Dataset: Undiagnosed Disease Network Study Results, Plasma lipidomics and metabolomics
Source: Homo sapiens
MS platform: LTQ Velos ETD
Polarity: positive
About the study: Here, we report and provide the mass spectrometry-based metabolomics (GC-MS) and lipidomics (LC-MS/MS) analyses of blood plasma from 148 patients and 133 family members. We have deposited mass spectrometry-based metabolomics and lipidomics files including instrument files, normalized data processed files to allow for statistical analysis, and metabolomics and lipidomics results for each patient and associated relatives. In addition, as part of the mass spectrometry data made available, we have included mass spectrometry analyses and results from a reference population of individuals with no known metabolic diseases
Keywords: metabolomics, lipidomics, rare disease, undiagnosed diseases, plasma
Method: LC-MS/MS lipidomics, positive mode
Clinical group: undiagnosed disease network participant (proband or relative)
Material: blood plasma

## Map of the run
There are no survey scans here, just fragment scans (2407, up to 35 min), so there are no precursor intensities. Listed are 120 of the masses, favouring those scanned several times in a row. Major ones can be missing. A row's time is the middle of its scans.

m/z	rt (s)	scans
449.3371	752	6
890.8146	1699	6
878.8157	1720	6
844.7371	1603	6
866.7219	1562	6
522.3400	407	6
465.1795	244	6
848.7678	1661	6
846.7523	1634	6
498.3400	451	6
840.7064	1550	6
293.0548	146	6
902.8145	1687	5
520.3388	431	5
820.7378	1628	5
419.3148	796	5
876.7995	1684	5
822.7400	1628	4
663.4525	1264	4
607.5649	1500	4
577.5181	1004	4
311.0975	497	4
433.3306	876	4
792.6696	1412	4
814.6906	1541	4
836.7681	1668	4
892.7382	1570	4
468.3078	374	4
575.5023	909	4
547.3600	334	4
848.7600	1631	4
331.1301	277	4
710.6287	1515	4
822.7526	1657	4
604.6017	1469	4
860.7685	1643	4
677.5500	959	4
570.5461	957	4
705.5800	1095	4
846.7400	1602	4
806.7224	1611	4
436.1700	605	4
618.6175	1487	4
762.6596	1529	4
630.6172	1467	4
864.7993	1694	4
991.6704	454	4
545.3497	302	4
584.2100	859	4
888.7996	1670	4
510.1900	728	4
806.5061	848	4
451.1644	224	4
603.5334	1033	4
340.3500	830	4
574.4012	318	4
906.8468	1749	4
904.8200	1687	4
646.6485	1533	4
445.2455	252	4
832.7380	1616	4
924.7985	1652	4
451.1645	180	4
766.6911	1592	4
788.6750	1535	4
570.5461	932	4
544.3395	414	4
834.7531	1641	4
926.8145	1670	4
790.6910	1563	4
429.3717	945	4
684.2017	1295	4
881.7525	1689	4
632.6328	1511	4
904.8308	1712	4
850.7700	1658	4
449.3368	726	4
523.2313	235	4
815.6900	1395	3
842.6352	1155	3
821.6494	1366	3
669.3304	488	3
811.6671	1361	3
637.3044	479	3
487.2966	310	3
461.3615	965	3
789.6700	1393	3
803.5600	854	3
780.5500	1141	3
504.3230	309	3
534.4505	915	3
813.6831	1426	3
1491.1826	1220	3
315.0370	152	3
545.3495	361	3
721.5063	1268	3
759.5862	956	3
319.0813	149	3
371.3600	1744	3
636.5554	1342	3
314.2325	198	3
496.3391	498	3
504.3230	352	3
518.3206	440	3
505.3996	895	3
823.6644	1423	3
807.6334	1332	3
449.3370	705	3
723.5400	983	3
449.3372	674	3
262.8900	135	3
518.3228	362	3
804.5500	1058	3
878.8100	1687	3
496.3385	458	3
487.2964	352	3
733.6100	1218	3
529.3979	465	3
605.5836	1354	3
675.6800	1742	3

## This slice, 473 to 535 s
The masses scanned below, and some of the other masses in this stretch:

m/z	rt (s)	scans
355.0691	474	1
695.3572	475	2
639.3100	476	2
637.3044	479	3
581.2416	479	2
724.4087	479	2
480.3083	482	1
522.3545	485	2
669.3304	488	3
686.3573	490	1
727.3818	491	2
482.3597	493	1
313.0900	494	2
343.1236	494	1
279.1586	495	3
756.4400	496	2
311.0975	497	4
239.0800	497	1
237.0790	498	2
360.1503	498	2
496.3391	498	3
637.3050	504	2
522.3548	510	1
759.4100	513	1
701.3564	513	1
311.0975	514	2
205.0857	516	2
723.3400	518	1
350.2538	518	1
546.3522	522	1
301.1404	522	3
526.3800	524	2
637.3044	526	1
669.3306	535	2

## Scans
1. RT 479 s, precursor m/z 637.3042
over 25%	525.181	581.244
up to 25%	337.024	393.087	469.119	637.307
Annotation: Ion formula probably C33H51O8P2+. This ion alone may not settle the call.
Peaks:
m/z 337.024 C11H15O8P2+
m/z 393.087 C15H23O8P2+
m/z 525.181 C25H35O8P2+
m/z 581.244 C29H43O8P2+ loss of C4H8
m/z 637.307 C33H51O8P2+ precursor

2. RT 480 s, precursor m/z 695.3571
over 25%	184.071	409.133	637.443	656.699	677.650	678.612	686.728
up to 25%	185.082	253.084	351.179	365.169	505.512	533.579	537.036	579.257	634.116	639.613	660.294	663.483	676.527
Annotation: Ion formula probably C35H57N2O8P2+. This ion alone may not settle the call. Some main peaks are unassigned, so the spectrum may be mixed.

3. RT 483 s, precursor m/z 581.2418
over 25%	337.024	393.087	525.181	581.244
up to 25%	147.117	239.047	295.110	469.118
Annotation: Ranked ion formulas (unconfirmed): C29H43O8P2+ 0.18. Losses from the precursor: C4H8 to 525.181. Low-mass fragments fit 147.117 C11H15+.

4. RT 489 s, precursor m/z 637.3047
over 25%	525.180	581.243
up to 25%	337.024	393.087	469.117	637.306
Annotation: Ion formula probably C33H51O8P2+. This ion alone may not settle the call.
Peaks:
m/z 337.024 C11H15O8P2+
m/z 393.087 C15H23O8P2+
m/z 525.180 C25H35O8P2+
m/z 581.243 C29H43O8P2+ loss of C4H8
m/z 637.306 C33H51O8P2+ precursor

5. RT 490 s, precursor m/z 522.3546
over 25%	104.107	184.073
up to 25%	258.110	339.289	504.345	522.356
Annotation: Fragments are those of a lysophosphatidylcholine. Mass fits LPC 18:1, C26H52NO7P, as [M+H]+. The chain is known only by its carbons and double bonds.
Peaks:
m/z 104.107 C5H14NO+
m/z 184.073 C5H15NO4P+
m/z 504.345 C26H51NO6P+ loss of H2O
m/z 522.356 C26H53NO7P+ precursor

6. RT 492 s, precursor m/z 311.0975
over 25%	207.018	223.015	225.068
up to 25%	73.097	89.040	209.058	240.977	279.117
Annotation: Reads as siloxane background ion. A better scan would help confirm this.

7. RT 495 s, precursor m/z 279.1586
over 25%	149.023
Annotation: Tentatively Dibutyl phthalate, CCCCOC(=O)c1ccccc1C(=O)OCCCC or a related isomer (C16H22O4, [M+H]+).
Peaks:
m/z 149.023 C8H5O3+

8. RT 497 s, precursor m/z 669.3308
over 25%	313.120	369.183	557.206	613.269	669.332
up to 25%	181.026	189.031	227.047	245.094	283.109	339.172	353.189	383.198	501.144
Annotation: Ranked ion formulas (unconfirmed): C34H55O9P2+ 0.18. Losses from the precursor: C4H8 to 613.269.

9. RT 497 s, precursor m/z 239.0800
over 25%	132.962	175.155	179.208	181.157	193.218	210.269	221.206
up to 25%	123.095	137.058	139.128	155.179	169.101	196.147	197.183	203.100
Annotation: No annotation.

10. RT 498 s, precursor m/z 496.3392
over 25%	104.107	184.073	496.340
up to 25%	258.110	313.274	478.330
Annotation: Fragments are those of a lysophosphatidylcholine. Mass fits LPC 16:0, C24H50NO7P, as [M+H]+.
Peaks:
m/z 104.107 C5H14NO+
m/z 184.073 C5H15NO4P+
m/z 478.330 C24H49NO6P+ loss of H2O
m/z 496.340 C24H51NO7P+ precursor

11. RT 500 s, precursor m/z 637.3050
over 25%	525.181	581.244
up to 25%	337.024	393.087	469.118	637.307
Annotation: Ranked ion formulas (unconfirmed): C29H49O15+ 0.88. If C29H49O15+: fragments: 581.244 C25H41O15+, 525.181 C21H33O15+, 393.087 C11H21O15+. Losses from the precursor: C4H8 to 581.244.

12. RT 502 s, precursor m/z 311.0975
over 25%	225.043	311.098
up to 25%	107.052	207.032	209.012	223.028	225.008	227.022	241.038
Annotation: Reads as siloxane background ion.

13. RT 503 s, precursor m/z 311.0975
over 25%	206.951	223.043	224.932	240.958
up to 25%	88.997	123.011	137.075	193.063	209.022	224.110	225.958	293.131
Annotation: Reads as siloxane background ion. A better scan would help confirm this.

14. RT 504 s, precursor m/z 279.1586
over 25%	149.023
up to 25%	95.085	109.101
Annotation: Tentatively Dibutyl phthalate, CCCCOC(=O)c1ccccc1C(=O)OCCCC or a related isomer (C16H22O4, [M+H]+).
Peaks:
m/z 149.023 C8H5O3+

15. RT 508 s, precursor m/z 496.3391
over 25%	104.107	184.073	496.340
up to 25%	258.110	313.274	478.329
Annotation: Lipid: LPC 16:0 (C24H50NO7P, [M+H]+). The spectrum gives chain length, not branching or attachment site.
Peaks:
m/z 104.107 C5H14NO+
m/z 184.073 C5H15NO4P+
m/z 478.329 C24H49NO6P+ loss of H2O
m/z 496.340 C24H51NO7P+ precursor

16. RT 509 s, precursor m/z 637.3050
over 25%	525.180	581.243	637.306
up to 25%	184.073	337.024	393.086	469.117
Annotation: [M+H]+ of C33H50O8P2; best candidate, uncertain: CC(C)(C)c1ccc(OP2(=O)OCC3(CO2)COP(=O)(Oc2ccc(C(C)(C)C)cc2C(C)(C)C)OC3)c(C(C)(C)C)c1. A better scan would help confirm this.
Structure candidates for C33H50O8P2 [M+H]+, most likely first:
0.59 CC(C)(C)c1ccc(OP2(=O)OCC3(CO2)COP(=O)(Oc2ccc(C(C)(C)C)cc2C(C)(C)C)OC3)c(C(C)(C)C)c1
0.41 none of these
Peaks:
m/z 337.024 C11H15O8P2+
m/z 393.086 C15H23O8P2+
m/z 525.180 C25H35O8P2+
m/z 581.243 C29H43O8P2+ loss of C4H8
m/z 637.306 C33H51O8P2+ precursor

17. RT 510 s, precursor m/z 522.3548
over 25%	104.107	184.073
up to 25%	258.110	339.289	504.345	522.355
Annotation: Fragments are those of a lysophosphatidylcholine. Mass fits LPC 18:1, C26H52NO7P, as [M+H]+.
Peaks:
m/z 104.107 C5H14NO+
m/z 184.073 C5H15NO4P+
m/z 504.345 C26H51NO6P+ loss of H2O
m/z 522.355 C26H53NO7P+ precursor

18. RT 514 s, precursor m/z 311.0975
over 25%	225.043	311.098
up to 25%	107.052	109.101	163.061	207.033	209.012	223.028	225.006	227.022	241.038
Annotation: Reads as siloxane background ion.

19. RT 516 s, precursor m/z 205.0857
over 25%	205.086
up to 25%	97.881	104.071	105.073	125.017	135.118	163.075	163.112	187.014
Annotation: Ion formula probably C12H13O3+. A better scan would help confirm this.

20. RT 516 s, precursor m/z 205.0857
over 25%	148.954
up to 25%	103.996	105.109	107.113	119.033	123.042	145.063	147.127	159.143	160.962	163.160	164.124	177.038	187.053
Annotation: Ion formula probably C12H13O3+. A better scan would help confirm this. Some main peaks are unassigned, so the spectrum may be mixed.

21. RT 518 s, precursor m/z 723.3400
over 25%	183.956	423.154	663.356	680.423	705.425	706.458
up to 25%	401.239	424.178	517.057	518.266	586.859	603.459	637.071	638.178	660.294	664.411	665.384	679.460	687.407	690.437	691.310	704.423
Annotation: Ion formula probably C35H58NaO10P2+. This ion alone may not settle the call.

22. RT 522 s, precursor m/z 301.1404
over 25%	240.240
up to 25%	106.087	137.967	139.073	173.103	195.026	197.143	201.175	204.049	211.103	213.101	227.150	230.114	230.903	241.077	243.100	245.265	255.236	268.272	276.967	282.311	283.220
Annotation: Composition C16H22NaO4+; not identified further. This ion alone may not settle the call.

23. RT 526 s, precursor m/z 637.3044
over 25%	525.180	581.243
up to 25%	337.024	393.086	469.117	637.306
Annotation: Ranked ion formulas (unconfirmed): C29H49O15+ 0.67. If right, neutral C29H48O15, [M+H]+. If C29H49O15+: peaks explained: 581.243 C25H41O15+, 525.180 C21H33O15+, 469.117 C17H25O15+, 393.086 C11H21O15+. Losses from the precursor: C4H8 to 581.243.

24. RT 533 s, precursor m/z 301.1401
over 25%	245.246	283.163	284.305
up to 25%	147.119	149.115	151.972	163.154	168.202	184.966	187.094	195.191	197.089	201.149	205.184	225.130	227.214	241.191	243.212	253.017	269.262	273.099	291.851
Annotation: Composition C16H22NaO4+; not identified further. This ion alone may not settle the call.

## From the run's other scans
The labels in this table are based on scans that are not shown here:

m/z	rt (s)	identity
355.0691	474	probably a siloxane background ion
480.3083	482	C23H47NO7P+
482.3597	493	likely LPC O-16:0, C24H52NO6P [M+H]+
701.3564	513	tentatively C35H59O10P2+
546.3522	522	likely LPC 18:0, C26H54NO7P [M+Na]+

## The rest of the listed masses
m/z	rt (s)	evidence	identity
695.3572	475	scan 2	tentatively C35H57N2O8P2+ (the spectrum may be mixed)
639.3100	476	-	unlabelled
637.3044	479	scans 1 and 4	tentatively C33H51O8P2+
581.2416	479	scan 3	unlabelled
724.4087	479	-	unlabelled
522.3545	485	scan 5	LPC 18:1, C26H52NO7P [M+H]+
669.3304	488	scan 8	unlabelled
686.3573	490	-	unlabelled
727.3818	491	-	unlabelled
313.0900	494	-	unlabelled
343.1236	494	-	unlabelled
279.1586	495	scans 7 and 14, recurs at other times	tentatively Dibutyl phthalate or an isomer, C16H22O4 [M+H]+, usually a lab contaminant (perhaps background, or a peak's tail)
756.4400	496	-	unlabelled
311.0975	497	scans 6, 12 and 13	probably a siloxane background ion
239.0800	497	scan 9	unlabelled
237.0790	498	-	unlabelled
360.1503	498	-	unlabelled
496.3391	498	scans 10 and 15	LPC 16:0, C24H50NO7P [M+H]+
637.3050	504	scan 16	tentatively CC(C)(C)c1ccc(OP2(=O)OCC3(CO2)COP(=O)(Oc2ccc(C(C)(C)C)cc2C(C)(C)C)OC3)c(C(C)(C)C)c1, C33H50O8P2 [M+H]+, usually a lab contaminant
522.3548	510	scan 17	LPC 18:1, C26H52NO7P [M+H]+
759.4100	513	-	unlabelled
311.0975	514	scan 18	probably a siloxane background ion
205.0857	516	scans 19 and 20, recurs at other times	tentatively C12H13O3+ (perhaps background, or a peak's tail)
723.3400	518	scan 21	tentatively C35H58NaO10P2+
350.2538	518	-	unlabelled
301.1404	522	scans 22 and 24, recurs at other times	probably C16H22NaO4+ (perhaps background, or a peak's tail)
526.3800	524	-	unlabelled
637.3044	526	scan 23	unlabelled
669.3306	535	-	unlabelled